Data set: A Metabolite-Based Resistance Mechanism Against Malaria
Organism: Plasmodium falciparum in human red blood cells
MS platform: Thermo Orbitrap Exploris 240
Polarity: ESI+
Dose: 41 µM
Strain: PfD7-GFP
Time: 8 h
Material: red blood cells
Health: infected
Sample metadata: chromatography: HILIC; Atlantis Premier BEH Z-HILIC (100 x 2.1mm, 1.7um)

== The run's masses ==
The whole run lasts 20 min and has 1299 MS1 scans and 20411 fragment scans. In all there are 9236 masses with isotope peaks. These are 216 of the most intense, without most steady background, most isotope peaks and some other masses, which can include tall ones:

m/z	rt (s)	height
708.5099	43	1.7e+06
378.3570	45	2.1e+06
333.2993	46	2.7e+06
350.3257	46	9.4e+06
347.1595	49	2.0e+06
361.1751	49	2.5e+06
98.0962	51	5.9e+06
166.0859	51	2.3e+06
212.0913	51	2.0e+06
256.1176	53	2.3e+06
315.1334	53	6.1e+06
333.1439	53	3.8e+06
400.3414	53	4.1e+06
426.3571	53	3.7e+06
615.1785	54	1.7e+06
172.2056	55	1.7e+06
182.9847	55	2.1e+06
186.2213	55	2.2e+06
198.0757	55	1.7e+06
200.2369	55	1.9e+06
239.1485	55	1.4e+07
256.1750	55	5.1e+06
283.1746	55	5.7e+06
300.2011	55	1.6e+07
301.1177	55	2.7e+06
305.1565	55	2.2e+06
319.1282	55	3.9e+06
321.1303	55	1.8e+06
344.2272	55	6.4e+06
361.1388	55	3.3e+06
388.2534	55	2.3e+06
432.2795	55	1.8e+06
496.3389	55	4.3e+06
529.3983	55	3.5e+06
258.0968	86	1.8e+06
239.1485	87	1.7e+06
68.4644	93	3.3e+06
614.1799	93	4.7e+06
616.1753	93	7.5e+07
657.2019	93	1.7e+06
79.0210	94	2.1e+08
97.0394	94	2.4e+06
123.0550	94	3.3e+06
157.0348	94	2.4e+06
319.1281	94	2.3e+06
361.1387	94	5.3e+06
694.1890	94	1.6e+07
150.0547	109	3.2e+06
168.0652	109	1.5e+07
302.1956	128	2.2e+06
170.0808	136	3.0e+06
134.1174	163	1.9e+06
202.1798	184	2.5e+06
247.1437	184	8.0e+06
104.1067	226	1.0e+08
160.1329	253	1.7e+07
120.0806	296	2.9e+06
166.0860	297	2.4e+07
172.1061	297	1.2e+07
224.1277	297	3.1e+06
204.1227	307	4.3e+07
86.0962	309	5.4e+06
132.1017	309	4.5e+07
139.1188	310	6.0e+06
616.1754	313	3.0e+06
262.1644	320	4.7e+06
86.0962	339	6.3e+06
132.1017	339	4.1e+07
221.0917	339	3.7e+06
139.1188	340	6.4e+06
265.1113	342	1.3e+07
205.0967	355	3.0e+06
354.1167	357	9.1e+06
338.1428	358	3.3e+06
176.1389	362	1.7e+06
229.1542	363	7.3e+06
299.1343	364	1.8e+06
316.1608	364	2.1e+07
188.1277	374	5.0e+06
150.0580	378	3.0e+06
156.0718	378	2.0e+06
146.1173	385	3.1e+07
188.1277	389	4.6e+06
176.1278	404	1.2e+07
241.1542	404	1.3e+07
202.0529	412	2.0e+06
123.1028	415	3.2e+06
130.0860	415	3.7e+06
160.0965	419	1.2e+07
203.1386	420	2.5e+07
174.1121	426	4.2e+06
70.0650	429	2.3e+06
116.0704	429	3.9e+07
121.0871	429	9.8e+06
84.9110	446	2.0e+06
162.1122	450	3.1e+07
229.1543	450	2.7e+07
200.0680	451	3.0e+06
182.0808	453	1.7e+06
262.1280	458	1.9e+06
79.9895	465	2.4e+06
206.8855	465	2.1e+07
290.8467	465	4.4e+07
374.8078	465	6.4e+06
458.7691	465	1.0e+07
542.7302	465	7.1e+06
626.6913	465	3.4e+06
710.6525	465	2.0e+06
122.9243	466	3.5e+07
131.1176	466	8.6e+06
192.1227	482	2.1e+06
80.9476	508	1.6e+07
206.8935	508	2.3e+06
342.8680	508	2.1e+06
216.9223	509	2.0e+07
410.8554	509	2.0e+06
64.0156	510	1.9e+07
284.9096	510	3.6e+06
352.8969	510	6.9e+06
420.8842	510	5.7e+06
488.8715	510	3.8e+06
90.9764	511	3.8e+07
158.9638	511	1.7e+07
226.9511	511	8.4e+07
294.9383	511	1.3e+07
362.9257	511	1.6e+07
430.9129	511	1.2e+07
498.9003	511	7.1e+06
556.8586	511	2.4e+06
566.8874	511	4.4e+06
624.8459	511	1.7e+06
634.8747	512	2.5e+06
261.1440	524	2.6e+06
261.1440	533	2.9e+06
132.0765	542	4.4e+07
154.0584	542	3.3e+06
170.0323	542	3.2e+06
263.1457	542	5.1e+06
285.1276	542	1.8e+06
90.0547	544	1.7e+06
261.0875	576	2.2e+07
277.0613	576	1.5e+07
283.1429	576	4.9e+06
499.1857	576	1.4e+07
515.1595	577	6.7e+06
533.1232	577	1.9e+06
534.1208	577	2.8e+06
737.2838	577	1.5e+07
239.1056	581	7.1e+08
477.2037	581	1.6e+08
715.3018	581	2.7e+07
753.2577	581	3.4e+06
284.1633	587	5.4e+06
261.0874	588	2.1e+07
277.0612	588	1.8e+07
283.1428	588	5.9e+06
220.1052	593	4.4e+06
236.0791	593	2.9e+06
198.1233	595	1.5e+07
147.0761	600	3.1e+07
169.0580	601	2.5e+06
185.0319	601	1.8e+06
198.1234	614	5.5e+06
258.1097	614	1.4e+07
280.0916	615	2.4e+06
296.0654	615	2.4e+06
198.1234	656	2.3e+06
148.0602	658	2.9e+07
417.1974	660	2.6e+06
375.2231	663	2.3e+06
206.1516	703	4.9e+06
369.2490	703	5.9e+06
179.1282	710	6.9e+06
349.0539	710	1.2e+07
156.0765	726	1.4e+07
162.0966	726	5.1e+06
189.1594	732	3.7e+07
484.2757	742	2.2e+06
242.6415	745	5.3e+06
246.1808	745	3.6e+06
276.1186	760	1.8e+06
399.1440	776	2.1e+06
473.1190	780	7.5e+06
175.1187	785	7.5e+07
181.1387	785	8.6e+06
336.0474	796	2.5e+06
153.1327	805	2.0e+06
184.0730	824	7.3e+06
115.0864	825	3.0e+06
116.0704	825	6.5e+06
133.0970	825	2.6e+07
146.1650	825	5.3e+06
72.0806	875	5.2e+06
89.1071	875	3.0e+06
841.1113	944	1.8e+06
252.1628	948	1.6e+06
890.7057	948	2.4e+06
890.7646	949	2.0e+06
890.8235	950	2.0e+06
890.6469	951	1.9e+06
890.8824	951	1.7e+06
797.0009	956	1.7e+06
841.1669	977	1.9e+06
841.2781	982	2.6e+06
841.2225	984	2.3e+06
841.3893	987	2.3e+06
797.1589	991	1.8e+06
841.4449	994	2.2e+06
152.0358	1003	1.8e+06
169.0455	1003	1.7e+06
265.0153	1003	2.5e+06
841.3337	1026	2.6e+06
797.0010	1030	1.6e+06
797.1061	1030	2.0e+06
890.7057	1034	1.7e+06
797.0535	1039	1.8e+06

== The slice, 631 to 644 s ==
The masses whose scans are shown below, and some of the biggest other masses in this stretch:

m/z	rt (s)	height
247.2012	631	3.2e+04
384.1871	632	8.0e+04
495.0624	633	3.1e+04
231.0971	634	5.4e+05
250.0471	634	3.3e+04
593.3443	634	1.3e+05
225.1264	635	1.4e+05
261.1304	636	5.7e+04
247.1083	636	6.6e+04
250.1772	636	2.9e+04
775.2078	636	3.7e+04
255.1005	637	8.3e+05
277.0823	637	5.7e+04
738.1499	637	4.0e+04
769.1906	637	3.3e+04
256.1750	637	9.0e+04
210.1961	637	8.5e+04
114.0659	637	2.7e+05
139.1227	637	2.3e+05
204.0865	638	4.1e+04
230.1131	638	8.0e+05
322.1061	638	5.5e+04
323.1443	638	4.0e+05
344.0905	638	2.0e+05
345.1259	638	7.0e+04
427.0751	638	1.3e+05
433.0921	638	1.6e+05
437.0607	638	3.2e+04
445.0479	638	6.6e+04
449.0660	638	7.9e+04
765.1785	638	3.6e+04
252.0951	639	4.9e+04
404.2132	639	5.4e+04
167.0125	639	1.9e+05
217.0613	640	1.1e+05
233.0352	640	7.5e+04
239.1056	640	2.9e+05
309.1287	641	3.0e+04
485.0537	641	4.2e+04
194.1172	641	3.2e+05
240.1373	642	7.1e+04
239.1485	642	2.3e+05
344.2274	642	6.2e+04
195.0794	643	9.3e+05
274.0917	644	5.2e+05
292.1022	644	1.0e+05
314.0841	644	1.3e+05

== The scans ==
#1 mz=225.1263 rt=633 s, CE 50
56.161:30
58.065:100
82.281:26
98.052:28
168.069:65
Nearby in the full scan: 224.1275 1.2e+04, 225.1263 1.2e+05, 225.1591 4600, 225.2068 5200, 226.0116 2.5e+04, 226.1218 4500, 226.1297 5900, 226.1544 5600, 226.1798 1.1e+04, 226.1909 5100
Likely formula C8H20N2O3S ([M+H]+, ion C8H21N2O3S+).
Annotated peaks:
- 168.069: C5H14NO3S+ (C3H7N lost)
- 58.065: C3H8N+

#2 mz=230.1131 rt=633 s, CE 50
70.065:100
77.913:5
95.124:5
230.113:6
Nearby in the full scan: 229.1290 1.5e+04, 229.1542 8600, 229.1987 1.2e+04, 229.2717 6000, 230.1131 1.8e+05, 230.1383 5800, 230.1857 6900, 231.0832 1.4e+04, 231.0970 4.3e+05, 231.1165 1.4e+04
Ion formula C9H16N3O4+; adduct and structure open. Class: Carboxylic acids and derivatives.
Annotated peaks:
- 230.113: C9H16N3O4+ (precursor)
- 70.065: C4H8N+
Candidates for C9H15N3O4 [M+H]+, with the chance of each:
- Pro-Gly-Gly, O=C(O)CNC(=O)CNC(=O)C1CCCN1, p=0.28
- other, p=0.72

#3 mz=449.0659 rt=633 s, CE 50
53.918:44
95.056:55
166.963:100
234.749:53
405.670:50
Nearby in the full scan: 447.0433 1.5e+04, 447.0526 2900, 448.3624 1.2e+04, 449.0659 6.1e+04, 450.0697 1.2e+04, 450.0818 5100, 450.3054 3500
Likely inorganic or metal-containing ion.

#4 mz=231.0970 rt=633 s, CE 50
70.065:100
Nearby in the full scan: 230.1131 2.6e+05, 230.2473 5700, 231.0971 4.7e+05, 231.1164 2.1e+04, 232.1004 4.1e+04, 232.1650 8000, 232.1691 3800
Likely formula C9H14N2O5 ([M+H]+, ion C9H15N2O5+). Class: Carboxylic acids and derivatives.
Annotated peaks:
- 70.065: C4H8N+

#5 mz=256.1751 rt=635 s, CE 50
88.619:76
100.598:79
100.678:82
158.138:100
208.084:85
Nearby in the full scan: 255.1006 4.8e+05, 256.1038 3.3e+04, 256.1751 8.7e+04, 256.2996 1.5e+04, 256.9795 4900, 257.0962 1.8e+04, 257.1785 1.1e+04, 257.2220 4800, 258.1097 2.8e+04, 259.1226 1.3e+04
Ion formula C10H26NO6+; adduct and structure open. This ion alone may not settle the call. Some main peaks are unassigned, so the spectrum may be mixed.

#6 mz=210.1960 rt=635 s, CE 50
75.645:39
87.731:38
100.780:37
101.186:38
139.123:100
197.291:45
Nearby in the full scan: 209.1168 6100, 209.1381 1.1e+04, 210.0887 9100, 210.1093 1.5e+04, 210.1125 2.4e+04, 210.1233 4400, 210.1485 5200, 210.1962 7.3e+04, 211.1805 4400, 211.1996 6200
Ion formula C12H24N3+; adduct and structure open. This scan alone may not settle the call. Some main peaks are unassigned, so the spectrum may be mixed.

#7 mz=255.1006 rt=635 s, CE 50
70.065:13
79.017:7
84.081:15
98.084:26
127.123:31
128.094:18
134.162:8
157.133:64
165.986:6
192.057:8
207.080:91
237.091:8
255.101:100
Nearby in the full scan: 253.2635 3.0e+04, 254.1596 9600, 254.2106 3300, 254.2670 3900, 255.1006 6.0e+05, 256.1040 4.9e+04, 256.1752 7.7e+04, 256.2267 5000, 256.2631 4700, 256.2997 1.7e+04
Tentative composition C8H19N2O5S+. This scan alone may not settle the call.
Annotated peaks:
- 255.101: C8H19N2O5S+ (precursor)
- 237.091: C8H17N2O4S+ (H2O lost)
- 207.080: C7H15N2O3S+ (CH4O2 lost)
- 157.133: C8H17N2O+ (H2O4S lost)
- 127.123: C7H15N2+
- 84.081: C5H10N+
- 70.065: C4H8N+

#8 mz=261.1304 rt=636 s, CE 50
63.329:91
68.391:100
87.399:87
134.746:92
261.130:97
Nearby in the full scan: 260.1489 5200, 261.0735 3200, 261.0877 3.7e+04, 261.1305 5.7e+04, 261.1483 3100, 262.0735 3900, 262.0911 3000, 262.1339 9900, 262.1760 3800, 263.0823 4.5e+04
Ion formula C10H22NaO6+; adduct and structure open. This ion alone may not settle the call. Some main peaks are unassigned, so the spectrum may be mixed.

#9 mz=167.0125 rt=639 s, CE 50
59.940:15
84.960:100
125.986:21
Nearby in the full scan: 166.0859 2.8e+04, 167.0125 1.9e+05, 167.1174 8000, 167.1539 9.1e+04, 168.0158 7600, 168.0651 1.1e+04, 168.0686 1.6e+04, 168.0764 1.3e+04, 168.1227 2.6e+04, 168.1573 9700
Likely inorganic or metal-containing ion. This scan alone may not settle the call.

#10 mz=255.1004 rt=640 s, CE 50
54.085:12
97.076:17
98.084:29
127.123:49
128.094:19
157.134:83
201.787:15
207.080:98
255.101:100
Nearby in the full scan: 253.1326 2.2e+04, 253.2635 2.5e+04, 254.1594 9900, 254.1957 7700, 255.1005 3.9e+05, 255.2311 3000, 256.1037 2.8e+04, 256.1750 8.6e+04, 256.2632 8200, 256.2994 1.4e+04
Tentative composition C8H19N2O5S+. This scan alone may not settle the call.
Annotated peaks:
- 255.101: C8H19N2O5S+ (precursor)
- 207.080: C7H15N2O3S+ (CH4O2 lost)
- 157.134: C8H17N2O+ (H2O4S lost)
- 127.123: C7H15N2+
- 97.076: C5H9N2+

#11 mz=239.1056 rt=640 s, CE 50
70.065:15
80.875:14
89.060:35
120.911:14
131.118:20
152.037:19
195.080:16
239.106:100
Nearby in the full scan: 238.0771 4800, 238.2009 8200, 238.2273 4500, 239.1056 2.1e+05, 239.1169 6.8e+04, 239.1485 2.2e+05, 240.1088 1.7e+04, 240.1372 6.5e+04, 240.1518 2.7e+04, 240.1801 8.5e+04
Likely 4-(2-Hydroxyethyl)-1-piperazineethanesulfonic acid, O=S(=O)(O)CCN1CCN(CCO)CC1 (C8H18N2O4S, [M+H]+). The spectrum may be mixed.
Annotated peaks:
- 239.106: C8H19N2O4S+ (precursor)
- 195.080: C6H15N2O3S+ (C2H4O lost)
- 152.037: C4H10NO3S+ (C4H9NO lost)
- 131.118: C6H15N2O+ from *N1CCN(CCO)CC1
- 89.060: C4H9O2+
- 70.065: C4H8N+
Candidates, with the chance of each:
- 4-(2-Hydroxyethyl)-1-piperazineethanesulfonic acid, O=S(=O)(O)CCN1CCN(CCO)CC1 as [M+H]+, p=0.82
- O=S(=O)(O)CC[N+]1(CCO)CCNCC1 as [M]+, p=0.09
- other, p=0.09

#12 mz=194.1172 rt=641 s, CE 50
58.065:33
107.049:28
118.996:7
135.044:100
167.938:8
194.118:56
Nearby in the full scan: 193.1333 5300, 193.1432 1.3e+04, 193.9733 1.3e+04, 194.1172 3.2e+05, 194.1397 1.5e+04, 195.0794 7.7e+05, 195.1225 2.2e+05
Neutral losses: C3H9N to 135.044. Fragments with one fitting formula: 107.049 C7H7O+, 58.065 C3H8N+.

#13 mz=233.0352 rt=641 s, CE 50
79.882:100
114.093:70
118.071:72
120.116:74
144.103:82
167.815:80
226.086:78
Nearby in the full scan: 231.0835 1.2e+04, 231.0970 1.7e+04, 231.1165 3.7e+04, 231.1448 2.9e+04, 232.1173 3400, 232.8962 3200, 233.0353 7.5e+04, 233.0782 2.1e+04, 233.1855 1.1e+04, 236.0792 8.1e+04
Ion formula C6H14KN2O3S+; adduct and structure open. This ion alone may not settle the call. Some main peaks are unassigned, so the spectrum may be mixed.

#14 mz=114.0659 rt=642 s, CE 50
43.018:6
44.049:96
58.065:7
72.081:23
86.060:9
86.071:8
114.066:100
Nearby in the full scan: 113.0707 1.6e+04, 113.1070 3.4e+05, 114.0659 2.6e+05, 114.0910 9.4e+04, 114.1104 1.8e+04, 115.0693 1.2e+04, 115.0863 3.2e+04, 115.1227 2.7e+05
Likely Creatinine, CN1CC(=O)NC1=N (C4H7N3O, [M+H]+). Class: Carboxylic acids and derivatives.
Annotated peaks:
- 114.066: C4H8N3O+ (precursor)
- 86.071: C3H8N3+ (CO lost)
- 58.065: C3H8N+ (CN2O lost)
- 44.049: C2H6N+ (C2H2N2O lost)
- 43.018: C2H3O+ (C2H5N3 lost)
Candidates for C4H7N3O [M+H]+, with the chance of each:
- Creatinine, CN1CC(=O)NC1=N, p=0.87
- other, p=0.13

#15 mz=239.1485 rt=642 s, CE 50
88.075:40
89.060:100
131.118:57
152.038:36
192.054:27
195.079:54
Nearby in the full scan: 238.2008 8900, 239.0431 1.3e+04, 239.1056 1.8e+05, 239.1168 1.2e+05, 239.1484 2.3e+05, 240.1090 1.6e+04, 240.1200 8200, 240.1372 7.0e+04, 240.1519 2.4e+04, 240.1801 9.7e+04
[M+H]+ of C10H22O6; best candidate, uncertain: pentaethylene glycol, OCCOCCOCCOCCOCCO. The spectrum may be mixed.

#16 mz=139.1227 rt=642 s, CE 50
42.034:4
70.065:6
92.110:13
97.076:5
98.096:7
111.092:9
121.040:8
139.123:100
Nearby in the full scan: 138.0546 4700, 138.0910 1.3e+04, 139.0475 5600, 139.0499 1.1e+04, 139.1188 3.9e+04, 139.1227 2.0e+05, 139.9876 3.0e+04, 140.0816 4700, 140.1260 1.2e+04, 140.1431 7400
Ion formula C8H15N2+; adduct and structure open.
Annotated peaks:
- 139.123: C8H15N2+ (precursor)
- 111.092: C6H11N2+ (C2H4 lost)
- 98.096: C6H12N+ (C2H3N lost)
- 97.076: C5H9N2+ (C3H6 lost)
- 70.065: C4H8N+ (C4H7N lost)
- 42.034: C2H4N+ (C6H11N lost)

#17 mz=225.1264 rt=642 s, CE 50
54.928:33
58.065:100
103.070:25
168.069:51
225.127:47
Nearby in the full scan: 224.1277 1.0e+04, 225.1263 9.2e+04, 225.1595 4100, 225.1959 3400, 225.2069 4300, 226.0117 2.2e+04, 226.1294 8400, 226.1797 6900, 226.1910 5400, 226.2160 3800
Tentative composition C8H21N2O3S+.
Annotated peaks:
- 225.127: C8H21N2O3S+ (precursor)
- 168.069: C5H14NO3S+ (C3H7N lost)
- 58.065: C3H8N+

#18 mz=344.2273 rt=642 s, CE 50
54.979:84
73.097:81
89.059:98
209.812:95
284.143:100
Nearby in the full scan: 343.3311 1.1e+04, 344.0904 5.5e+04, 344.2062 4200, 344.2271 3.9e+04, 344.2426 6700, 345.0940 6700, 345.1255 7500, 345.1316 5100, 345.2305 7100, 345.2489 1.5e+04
Tentative composition C14H34NO8+. Some main peaks are unassigned, so the spectrum may be mixed. The spectrum may be mixed.

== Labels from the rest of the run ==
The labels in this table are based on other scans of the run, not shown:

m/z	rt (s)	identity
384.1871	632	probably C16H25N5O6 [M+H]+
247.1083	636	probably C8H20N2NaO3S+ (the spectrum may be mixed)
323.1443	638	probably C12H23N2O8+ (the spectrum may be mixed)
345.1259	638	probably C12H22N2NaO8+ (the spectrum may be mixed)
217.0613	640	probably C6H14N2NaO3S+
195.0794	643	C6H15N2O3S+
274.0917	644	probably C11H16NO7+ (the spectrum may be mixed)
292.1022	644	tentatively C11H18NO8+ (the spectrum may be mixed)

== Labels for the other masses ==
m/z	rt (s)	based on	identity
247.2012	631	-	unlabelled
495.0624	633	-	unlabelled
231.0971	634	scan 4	probably C9H14N2O5 [M+H]+
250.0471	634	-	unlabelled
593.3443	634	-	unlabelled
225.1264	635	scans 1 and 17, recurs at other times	probably C8H20N2O3S [M+H]+ (perhaps background, or a peak's tail)
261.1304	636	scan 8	probably C10H22NaO6+ (the spectrum may be mixed)
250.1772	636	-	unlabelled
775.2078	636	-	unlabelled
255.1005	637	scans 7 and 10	tentatively C8H19N2O5S+
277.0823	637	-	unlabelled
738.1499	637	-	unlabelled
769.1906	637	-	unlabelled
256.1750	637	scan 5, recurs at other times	probably C10H26NO6+ (the spectrum may be mixed) (perhaps background, or a peak's tail)
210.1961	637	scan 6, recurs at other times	probably C12H24N3+ (the spectrum may be mixed) (perhaps background, or a peak's tail)
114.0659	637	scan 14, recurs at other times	likely Creatinine, C4H7N3O [M+H]+ (perhaps background, or a peak's tail)
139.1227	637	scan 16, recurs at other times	C8H15N2+ (perhaps background, or a peak's tail)
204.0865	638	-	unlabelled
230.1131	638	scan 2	C9H16N3O4+
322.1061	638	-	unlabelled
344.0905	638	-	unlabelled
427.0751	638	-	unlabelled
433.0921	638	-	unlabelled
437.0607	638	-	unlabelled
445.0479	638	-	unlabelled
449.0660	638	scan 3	probably an inorganic or metal-containing ion
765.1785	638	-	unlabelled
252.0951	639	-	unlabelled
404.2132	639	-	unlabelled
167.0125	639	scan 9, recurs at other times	probably an inorganic or metal-containing ion (perhaps background, or a peak's tail)
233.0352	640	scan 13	probably C6H14KN2O3S+ (the spectrum may be mixed)
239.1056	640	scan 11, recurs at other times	likely 4-(2-Hydroxyethyl)-1-piperazineethanesulfonic acid, C8H18N2O4S [M+H]+ (the spectrum may be mixed), usually a lab contaminant (perhaps background, or a peak's tail)
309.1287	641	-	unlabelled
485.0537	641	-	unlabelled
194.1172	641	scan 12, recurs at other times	unlabelled (perhaps background, or a peak's tail)
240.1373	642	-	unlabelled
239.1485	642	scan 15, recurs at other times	tentatively pentaethylene glycol, C10H22O6 [M+H]+ (the spectrum may be mixed), usually a lab contaminant (perhaps background, or a peak's tail)
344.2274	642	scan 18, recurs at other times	tentatively C14H34NO8+ (the spectrum may be mixed) (perhaps background, or a peak's tail)
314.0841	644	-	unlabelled